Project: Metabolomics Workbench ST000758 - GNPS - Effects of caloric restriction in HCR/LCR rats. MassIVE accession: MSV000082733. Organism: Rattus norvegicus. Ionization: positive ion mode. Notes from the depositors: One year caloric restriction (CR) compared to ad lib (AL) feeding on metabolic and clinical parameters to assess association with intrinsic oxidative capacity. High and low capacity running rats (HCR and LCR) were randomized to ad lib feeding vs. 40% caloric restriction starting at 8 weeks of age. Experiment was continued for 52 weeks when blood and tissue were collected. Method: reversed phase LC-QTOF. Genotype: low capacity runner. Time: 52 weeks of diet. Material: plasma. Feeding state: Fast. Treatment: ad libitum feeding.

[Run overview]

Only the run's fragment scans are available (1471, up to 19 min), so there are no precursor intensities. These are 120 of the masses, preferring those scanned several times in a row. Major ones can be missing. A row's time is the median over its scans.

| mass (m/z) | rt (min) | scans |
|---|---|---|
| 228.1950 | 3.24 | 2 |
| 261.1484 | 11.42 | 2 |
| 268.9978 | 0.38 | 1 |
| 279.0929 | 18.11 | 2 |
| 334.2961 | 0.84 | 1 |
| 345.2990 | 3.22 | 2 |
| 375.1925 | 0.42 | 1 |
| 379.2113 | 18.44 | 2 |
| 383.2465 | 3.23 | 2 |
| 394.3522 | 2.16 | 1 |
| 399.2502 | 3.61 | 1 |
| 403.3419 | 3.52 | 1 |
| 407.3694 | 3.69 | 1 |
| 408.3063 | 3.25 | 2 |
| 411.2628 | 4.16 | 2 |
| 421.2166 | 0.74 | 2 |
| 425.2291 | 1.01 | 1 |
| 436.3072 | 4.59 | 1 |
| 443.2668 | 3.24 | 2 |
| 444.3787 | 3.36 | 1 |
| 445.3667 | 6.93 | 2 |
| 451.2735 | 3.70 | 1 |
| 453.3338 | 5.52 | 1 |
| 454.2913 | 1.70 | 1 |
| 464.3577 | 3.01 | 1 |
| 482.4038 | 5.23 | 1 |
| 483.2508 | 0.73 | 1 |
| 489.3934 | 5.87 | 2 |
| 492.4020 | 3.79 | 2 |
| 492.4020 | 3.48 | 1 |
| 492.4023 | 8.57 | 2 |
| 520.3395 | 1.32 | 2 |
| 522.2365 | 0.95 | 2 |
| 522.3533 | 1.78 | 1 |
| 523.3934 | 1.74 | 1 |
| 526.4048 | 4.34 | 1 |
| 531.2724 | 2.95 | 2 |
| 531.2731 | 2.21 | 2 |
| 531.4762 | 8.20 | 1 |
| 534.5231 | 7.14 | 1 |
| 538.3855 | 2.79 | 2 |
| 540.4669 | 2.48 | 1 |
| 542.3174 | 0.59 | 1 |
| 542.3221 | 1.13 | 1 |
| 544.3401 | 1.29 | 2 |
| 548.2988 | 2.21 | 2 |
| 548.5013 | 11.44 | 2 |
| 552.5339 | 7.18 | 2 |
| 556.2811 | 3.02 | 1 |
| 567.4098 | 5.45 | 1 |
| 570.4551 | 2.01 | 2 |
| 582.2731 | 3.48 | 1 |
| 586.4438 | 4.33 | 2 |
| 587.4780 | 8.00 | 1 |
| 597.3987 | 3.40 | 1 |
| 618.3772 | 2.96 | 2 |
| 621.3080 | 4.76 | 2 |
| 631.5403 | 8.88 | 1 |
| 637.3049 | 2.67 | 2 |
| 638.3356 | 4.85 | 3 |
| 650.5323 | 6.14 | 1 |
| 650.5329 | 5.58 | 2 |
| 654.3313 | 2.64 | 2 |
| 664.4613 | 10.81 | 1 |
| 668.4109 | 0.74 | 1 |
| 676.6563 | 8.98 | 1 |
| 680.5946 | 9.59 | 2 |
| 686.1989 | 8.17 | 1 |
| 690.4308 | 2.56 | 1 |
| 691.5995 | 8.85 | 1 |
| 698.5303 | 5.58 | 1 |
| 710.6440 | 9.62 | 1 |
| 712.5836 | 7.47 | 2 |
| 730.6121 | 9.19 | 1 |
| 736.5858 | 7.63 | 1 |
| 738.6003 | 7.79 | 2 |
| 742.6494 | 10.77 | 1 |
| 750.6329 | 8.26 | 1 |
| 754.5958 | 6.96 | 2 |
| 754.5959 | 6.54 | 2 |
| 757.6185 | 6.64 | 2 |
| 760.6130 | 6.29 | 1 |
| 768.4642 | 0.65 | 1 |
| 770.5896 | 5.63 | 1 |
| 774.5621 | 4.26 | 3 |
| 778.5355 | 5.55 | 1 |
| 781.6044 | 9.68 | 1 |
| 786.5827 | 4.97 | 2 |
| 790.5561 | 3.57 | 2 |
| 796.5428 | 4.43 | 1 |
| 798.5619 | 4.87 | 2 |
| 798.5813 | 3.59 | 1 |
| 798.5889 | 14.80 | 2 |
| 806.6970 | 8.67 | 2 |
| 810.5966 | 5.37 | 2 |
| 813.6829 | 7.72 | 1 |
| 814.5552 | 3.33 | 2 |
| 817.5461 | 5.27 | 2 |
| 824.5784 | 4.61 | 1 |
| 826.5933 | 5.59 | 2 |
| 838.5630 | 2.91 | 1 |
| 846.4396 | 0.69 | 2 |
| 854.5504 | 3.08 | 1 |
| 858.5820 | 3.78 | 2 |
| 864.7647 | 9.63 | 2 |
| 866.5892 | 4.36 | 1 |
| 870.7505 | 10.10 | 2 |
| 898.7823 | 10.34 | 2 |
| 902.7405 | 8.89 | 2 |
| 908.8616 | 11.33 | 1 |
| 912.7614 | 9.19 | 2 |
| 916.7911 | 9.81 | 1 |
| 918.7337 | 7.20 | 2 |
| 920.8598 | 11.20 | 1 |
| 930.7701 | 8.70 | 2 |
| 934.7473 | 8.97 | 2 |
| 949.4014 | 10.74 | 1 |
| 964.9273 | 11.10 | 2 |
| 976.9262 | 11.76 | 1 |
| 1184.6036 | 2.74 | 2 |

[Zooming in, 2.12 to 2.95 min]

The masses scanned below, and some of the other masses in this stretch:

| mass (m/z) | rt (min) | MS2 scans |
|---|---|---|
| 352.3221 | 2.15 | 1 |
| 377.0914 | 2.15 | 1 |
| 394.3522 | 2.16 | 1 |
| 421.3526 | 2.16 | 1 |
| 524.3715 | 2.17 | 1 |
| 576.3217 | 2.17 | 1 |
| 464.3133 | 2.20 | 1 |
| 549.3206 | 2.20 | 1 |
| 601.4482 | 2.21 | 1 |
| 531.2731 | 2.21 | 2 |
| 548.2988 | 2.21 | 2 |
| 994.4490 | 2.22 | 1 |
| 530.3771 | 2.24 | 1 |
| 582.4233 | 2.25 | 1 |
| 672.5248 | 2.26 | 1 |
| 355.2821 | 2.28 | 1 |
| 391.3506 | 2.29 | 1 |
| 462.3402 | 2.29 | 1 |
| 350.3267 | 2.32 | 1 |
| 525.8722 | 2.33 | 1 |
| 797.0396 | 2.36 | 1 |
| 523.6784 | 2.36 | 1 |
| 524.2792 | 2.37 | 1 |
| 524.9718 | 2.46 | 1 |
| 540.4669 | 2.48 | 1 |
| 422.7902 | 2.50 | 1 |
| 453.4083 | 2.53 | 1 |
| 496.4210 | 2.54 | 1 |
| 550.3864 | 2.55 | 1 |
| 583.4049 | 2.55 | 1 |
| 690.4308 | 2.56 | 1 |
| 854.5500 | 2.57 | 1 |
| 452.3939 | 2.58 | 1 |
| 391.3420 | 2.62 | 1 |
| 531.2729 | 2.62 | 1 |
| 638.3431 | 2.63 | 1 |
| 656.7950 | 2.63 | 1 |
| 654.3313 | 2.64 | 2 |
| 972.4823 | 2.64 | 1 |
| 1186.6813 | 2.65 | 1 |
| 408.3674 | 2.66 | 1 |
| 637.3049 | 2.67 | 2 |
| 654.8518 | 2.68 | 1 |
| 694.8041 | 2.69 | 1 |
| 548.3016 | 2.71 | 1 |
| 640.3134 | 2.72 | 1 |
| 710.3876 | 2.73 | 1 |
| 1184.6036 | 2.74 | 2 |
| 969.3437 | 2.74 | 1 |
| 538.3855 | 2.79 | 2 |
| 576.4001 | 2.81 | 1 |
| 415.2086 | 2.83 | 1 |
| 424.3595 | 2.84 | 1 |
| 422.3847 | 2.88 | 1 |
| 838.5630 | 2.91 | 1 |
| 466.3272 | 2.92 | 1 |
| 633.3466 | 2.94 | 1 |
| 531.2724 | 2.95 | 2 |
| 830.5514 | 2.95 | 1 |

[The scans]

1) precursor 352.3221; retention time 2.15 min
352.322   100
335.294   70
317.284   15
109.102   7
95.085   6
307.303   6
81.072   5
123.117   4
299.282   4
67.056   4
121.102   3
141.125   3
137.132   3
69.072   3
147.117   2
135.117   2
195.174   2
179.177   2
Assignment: The ion is C22H42NO2+. Confidence 0.99.
Annotated peaks:
  95.085: C7H11+
  109.102: C8H13+
  121.102: C9H13+
  123.117: C9H15+
  137.132: C10H17+
  317.284: C22H37O+ loss of H2O + NH3
  335.294: C22H39O2+ loss of NH3
  352.322: C22H42NO2+ precursor

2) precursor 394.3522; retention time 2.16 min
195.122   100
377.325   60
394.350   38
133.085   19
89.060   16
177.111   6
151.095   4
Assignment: Likely formula C21H44O5 ([M+NH4]+, ion C21H48NO5+). Confidence 0.95.
Annotated peaks:
  151.095: C6H15O4+
  195.122: C8H19O5+
  377.325: C21H45O5+ loss of NH3
  394.350: C21H48NO5+ precursor
Chance of each structure for C21H44O5 [M+NH4]+:
  2-[2-[2-(2-tridecoxyethoxy)ethoxy]ethoxy]ethanol, CCCCCCCCCCCCCOCCOCCOCCOCCO: 26%
  2-[2-[2-[2-(11-methyldodecoxy)ethoxy]ethoxy]ethoxy]ethanol, CC(C)CCCCCCCCCCOCCOCCOCCOCCO: 3%
  not listed: 71%

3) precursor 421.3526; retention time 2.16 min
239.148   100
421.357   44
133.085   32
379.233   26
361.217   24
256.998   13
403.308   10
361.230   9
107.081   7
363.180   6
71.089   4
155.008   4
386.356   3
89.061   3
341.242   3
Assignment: Best ion formula, uncertain: C23H49O6+. A better scan would help confirm this. Confidence 0.72.
Annotated peaks:
  239.148: C10H23O6+
  421.357: C23H49O6+ precursor
Chance of each structure for C23H48O6 [M+H]+:
  2-[2-[2-[2-(2-tridecoxyethoxy)ethoxy]ethoxy]ethoxy]ethanol, CCCCCCCCCCCCCOCCOCCOCCOCCOCCO: 7%
  CCCCCCCCCC(CCC)OCCOCCOCCOCCOCCO: 3%
  not listed: 90%

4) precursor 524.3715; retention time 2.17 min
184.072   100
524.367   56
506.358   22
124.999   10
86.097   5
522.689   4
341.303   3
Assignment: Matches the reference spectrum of LPC 18:0: C26H54NO7P, ion [M+H]+.
Annotated peaks:
  86.097: C5H12N+
  124.999: C2H6O4P+
  184.072: C5H15NO4P+
  341.303: C21H41O3+
  506.358: C26H53NO6P+ loss of H2O
  524.367: C26H55NO7P+ precursor

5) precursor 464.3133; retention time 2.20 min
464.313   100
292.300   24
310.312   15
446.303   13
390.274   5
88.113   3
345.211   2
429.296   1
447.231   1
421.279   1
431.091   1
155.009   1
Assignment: Lipid LPE O-18:2 (C23H46NO6P, [M+H]+); chains and positions are not fixed. Confidence 0.94.
Annotated peaks:
  88.113: C5H14N+
  292.300: C20H38N+
  310.312: C20H40NO+
  446.303: C23H45NO5P+ loss of H2O
  464.313: C23H47NO6P+ precursor

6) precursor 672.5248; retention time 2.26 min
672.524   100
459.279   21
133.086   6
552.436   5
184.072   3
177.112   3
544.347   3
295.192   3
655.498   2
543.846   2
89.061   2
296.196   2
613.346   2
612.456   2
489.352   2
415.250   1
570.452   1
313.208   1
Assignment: Likely formula C34H70O11 ([M+NH4]+, ion C34H74NO11+). Confidence 0.84.
Annotated peaks:
  89.061: C4H9O2+
  133.086: C6H13O3+
  177.112: C8H17O4+
  295.192: C17H27O4+
  459.279: C20H43O11+
  552.436: C33H60O6+•
  655.498: C34H71O11+ loss of NH3
  672.524: C34H74NO11+ precursor
Chance of each structure for C34H70O11 [M+NH4]+:
  CCCCCCCCCCCCCCOCCOCCOCCOCCOCCOCCOCCOCCOCCOCCO: 35%
  CCCCCCCCCCCCC(C)OCCOCCOCCOCCOCCOCCOCCOCCOCCOCCO (in silico): 5%
  not listed: 60%

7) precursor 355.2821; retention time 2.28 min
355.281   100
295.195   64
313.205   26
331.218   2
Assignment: The ion is C19H40NaO4+. This ion alone may not settle the call.

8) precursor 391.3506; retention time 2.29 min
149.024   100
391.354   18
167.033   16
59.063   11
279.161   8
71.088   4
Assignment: Best ion formula, uncertain: C21H47N2O4+. This ion alone may not settle the call.

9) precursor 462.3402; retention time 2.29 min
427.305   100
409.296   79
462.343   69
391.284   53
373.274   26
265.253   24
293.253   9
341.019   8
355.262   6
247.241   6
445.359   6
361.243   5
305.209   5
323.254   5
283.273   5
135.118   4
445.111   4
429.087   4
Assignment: Losses from the precursor: H2O + NH3 to 427.305. Tentative formulas, best first: C24H48NO7+ 0.58. Under C24H48NO7+: peaks explained: 427.305 C24H43O6+, 409.296 C24H41O5+, 391.284 C24H39O4+, 373.274 C24H37O3+, 265.253 C18H33O+, 247.241 C18H31+, 135.118 C10H15+. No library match.

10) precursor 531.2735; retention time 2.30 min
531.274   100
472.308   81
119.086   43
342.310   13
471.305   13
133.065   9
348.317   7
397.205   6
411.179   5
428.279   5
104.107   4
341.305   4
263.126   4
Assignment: Best ion formula, uncertain: C33H39O6+. This ion alone may not settle the call.

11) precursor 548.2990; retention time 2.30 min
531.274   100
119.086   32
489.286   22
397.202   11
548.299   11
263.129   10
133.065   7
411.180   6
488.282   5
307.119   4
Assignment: Best ion formula, uncertain: C33H42NO6+. Confidence 0.90.
Annotated peaks:
  119.086: C9H11+
  133.065: C9H9O+
  263.129: C15H19O4+
  397.202: C24H29O5+
  411.180: C24H27O6+
  488.282: C31H38NO4+ loss of C2H4O2
  489.286: C31H39NO4+•
  531.274: C33H39O6+ loss of NH3
  548.299: C33H42NO6+ precursor

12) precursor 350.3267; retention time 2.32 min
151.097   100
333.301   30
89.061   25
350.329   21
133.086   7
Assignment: Tentatively 2-[2-(2-tridecoxyethoxy)ethoxy]ethanol, CCCCCCCCCCCCCOCCOCCOCCO or a related isomer (C19H40O4, [M+NH4]+). Confidence 0.51.
Annotated peaks:
  151.097: C6H15O4+
  333.301: C19H41O4+ loss of NH3
  350.329: C19H44NO4+ precursor

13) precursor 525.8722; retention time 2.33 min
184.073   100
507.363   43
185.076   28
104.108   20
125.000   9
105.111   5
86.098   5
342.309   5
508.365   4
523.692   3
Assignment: By mass alone: 104.108 C5H14NO+, 86.098 C5H12N+. No formula scored well. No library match.

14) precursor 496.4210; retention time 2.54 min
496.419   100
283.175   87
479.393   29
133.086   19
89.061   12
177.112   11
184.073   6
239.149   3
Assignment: Likely formula C26H54O7 ([M+NH4]+, ion C26H58NO7+). Confidence 0.99.
Annotated peaks:
  283.175: C12H27O7+
  479.393: C26H55O7+ loss of NH3
  496.419: C26H58NO7+ precursor

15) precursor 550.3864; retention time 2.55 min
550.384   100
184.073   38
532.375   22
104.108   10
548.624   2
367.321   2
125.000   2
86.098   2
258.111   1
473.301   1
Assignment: Fragments are those of a lysophosphatidylcholine. Mass fits LPC 20:1, C28H56NO7P, as [M+H]+.
Annotated peaks:
  86.098: C5H12N+
  104.108: C5H14NO+
  125.000: C2H6O4P+
  184.073: C5H15NO4P+
  367.321: C23H43O3+
  532.375: C28H55NO6P+ loss of H2O
  550.384: C28H57NO7P+ precursor

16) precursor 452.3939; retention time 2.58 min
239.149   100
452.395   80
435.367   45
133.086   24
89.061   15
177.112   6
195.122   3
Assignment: Likely formula C24H50O6 ([M+NH4]+, ion C24H54NO6+). Confidence 0.98.
Annotated peaks:
  239.149: C10H23O6+
  435.367: C24H51O6+ loss of NH3
  452.395: C24H54NO6+ precursor
Chance of each structure for C24H50O6 [M+NH4]+:
  CCCCCCCCCCCCCCOCCOCCOCCOCCOCCO: 43%
  CCCCCCCCCCCCC(C)OCCOCCOCCOCCOCCO (in silico): 5%
  not listed: 52%

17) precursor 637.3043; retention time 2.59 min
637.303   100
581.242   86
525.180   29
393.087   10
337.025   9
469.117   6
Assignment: Best ion formula, uncertain: C33H51O8P2+. This ion alone may not settle the call. Confidence 0.76.
Annotated peaks:
  393.087: C15H23O8P2+
  469.117: C21H27O8P2+
  525.180: C25H35O8P2+
  581.242: C29H43O8P2+ loss of C4H8
  637.303: C33H51O8P2+ precursor

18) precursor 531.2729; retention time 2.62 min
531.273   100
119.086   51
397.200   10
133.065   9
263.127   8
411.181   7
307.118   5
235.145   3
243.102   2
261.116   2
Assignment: Best ion formula, uncertain: C33H39O6+. This ion alone may not settle the call. Confidence 0.68.
Annotated peaks:
  119.086: C9H11+
  133.065: C9H9O+
  263.127: C15H19O4+
  307.118: C16H19O6+
  397.200: C24H29O5+
  411.181: C24H27O6+
  531.273: C33H39O6+ precursor

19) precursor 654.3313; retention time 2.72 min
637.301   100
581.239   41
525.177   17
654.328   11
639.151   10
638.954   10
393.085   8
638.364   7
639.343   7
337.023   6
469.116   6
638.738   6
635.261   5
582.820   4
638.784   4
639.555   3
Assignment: Tentatively CC(C)(C)c1ccc(OP2(=O)OCC3(CO2)COP(=O)(Oc2ccc(C(C)(C)C)cc2C(C)(C)C)OC3)c(C(C)(C)C)c1 (C33H50O8P2, [M+NH4]+). Confidence 0.62.
Annotated peaks:
  337.023: C11H15O8P2+
  393.085: C15H23O8P2+
  469.116: C21H27O8P2+
  525.177: C25H35O8P2+
  581.239: C29H43O8P2+ loss of C4H11N
  637.301: C33H51O8P2+ loss of NH3
  654.328: C33H54NO8P2+ precursor
Chance of each structure for C33H50O8P2 [M+NH4]+:
  CC(C)(C)c1ccc(OP2(=O)OCC3(CO2)COP(=O)(Oc2ccc(C(C)(C)C)cc2C(C)(C)C)OC3)c(C(C)(C)C)c1: 62%
  not listed: 38%

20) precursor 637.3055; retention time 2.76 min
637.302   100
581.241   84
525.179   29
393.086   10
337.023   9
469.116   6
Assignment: Elutes with scan 19, and together they fit one molecule, C33H50O8P2, as [M+NH4]+ there and [M+H]+ here. So this ion is probably C33H51O8P2+.
Annotated peaks:
  337.023: C11H15O8P2+
  393.086: C15H23O8P2+
  469.116: C21H27O8P2+
  525.179: C25H35O8P2+
  581.241: C29H43O8P2+ loss of C4H8
  637.302: C33H51O8P2+ precursor

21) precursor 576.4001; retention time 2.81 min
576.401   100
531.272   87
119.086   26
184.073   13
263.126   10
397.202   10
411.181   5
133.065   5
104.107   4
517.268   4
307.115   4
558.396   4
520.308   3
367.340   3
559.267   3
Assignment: Best ion formula, uncertain: C30H59NO7P+.

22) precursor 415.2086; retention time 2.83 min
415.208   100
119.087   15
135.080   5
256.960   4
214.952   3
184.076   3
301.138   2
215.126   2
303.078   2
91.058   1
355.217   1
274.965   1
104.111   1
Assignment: Best ion formula, uncertain: C22H32NaO6+. A better scan would help confirm this. Confidence 0.67.
Annotated peaks:
  119.087: C9H11+
  135.080: C9H11O+
  415.208: C22H32NaO6+ precursor

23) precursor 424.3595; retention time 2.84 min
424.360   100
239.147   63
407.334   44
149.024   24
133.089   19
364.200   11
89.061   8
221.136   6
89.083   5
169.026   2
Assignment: The ion is C22H50NO6+. Confidence 0.99. Class: Organooxygen compounds.
Annotated peaks:
  239.147: C10H23O6+
  424.360: C22H50NO6+ precursor

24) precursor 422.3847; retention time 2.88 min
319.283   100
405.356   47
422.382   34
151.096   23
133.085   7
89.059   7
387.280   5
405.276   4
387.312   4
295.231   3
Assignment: Likely formula C23H48O5 ([M+NH4]+, ion C23H52NO5+). Confidence 0.95.
Annotated peaks:
  151.096: C6H15O4+
  319.283: C18H39O4+
  405.356: C23H49O5+ loss of NH3
  422.382: C23H52NO5+ precursor

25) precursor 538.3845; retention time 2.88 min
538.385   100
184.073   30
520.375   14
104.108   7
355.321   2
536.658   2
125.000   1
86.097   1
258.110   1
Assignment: lysophosphatidylcholine; LPC 19:0; C27H56NO7P; [M+H]+.
Annotated peaks:
  104.108: C5H14NO+
  125.000: C2H6O4P+
  184.073: C5H15NO4P+
  355.321: C22H43O3+
  520.375: C27H55NO6P+ loss of H2O
  538.385: C27H57NO7P+ precursor

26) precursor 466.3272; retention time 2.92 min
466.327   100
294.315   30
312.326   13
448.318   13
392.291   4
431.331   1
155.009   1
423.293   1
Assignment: Likely formula C23H48NO6P ([M+H]+, ion C23H49NO6P+). Confidence 0.98.
Annotated peaks:
  155.009: C3H8O5P+
  294.315: C20H40N+
  312.326: C20H42NO+
  392.291: C20H43NO4P+ loss of C3H6O2
  448.318: C23H47NO5P+ loss of H2O
  466.327: C23H49NO6P+ precursor

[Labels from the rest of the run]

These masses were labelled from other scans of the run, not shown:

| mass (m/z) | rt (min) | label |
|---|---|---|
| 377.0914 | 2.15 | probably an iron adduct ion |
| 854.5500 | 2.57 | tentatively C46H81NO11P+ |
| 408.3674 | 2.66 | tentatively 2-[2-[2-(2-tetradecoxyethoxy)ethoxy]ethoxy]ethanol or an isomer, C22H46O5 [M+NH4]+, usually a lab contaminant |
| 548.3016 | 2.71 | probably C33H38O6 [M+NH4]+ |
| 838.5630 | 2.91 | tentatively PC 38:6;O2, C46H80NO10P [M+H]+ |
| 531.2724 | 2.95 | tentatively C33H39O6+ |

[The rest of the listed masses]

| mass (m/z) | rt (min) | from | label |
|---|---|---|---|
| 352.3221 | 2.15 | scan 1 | C22H42NO2+ |
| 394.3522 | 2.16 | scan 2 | probably C21H44O5 [M+NH4]+ |
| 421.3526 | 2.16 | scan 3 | tentatively C23H49O6+ |
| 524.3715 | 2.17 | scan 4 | putatively LPC 18:0, C26H54NO7P [M+H]+ |
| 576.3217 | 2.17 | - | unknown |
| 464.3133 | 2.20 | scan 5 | LPE O-18:2, C23H46NO6P [M+H]+ |
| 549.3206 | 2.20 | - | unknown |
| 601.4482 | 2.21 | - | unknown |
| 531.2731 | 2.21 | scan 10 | tentatively C33H39O6+ |
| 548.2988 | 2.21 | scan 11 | tentatively C33H42NO6+ |
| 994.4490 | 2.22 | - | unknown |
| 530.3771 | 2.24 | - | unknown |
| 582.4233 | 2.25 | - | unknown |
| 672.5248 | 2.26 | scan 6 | probably C34H70O11 [M+NH4]+ |
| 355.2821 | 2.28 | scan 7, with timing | probably [M+Na]+ of the molecule that gives 350.3267 (tentatively 2-[2-(2-tridecoxyethoxy)ethoxy]ethanol or an isomer), usually a lab contaminant |
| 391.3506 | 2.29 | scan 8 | tentatively C21H47N2O4+ |
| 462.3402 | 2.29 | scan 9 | unknown |
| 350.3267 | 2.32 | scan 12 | tentatively 2-[2-(2-tridecoxyethoxy)ethoxy]ethanol or an isomer, C19H40O4 [M+NH4]+, usually a lab contaminant |
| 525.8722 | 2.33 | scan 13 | unknown |
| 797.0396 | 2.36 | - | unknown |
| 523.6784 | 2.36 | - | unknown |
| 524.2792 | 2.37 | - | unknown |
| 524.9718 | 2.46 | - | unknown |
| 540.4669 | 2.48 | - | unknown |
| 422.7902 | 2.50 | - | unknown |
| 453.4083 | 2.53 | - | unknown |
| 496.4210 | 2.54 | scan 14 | probably C26H54O7 [M+NH4]+ |
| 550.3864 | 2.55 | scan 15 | LPC 20:1, C28H56NO7P [M+H]+ |
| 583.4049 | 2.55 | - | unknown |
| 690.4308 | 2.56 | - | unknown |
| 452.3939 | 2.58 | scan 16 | probably C24H50O6 [M+NH4]+ |
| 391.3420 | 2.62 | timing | probably [M+H]+ of the molecule that gives 408.3674 (C22H46O5), usually a lab contaminant |
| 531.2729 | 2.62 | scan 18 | tentatively C33H39O6+ |
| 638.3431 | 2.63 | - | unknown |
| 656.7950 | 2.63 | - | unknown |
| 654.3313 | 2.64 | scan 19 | tentatively CC(C)(C)c1ccc(OP2(=O)OCC3(CO2)COP(=O)(Oc2ccc(C(C)(C)C)cc2C(C)(C)C)OC3)c(C(C)(C)C)c1, C33H50O8P2 [M+NH4]+, usually a lab contaminant |
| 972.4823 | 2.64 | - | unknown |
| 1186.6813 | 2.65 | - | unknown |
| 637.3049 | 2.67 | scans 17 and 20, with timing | probably [M+H]+ of the molecule that gives 654.3313 (C33H50O8P2), usually a lab contaminant |
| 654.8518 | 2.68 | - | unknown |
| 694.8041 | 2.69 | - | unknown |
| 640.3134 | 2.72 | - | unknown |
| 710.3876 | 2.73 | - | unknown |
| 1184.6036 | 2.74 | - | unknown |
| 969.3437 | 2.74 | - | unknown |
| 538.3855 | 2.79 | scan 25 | LPC 19:0, C27H56NO7P [M+H]+ |
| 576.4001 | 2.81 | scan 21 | tentatively C30H59NO7P+ |
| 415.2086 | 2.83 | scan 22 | tentatively C22H32NaO6+ |
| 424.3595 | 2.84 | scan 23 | C22H50NO6+ |
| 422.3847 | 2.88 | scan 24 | probably C23H48O5 [M+NH4]+ |
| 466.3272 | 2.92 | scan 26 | probably C23H48NO6P [M+H]+ |
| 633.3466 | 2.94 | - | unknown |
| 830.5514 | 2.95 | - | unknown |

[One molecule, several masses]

- At 2.32 min, 2 masses probably come from one molecule, tentatively 2-[2-(2-tridecoxyethoxy)ethoxy]ethanol or an isomer (C19H40O4), usually a lab contaminant: 350.3267 [M+NH4]+ and 355.2821 [M+Na]+.
- At 2.64 min, 2 masses probably come from one molecule, tentatively CC(C)(C)c1ccc(OP2(=O)OCC3(CO2)COP(=O)(Oc2ccc(C(C)(C)C)cc2C(C)(C)C)OC3)c(C(C)(C)C)c1 (C33H50O8P2), usually a lab contaminant: 654.3313 [M+NH4]+ and 637.3049 [M+H]+.
- At 2.66 min, 2 masses probably come from one molecule, tentatively 2-[2-[2-(2-tetradecoxyethoxy)ethoxy]ethoxy]ethanol or an isomer (C22H46O5), usually a lab contaminant: 408.3674 [M+NH4]+ and 391.3420 [M+H]+.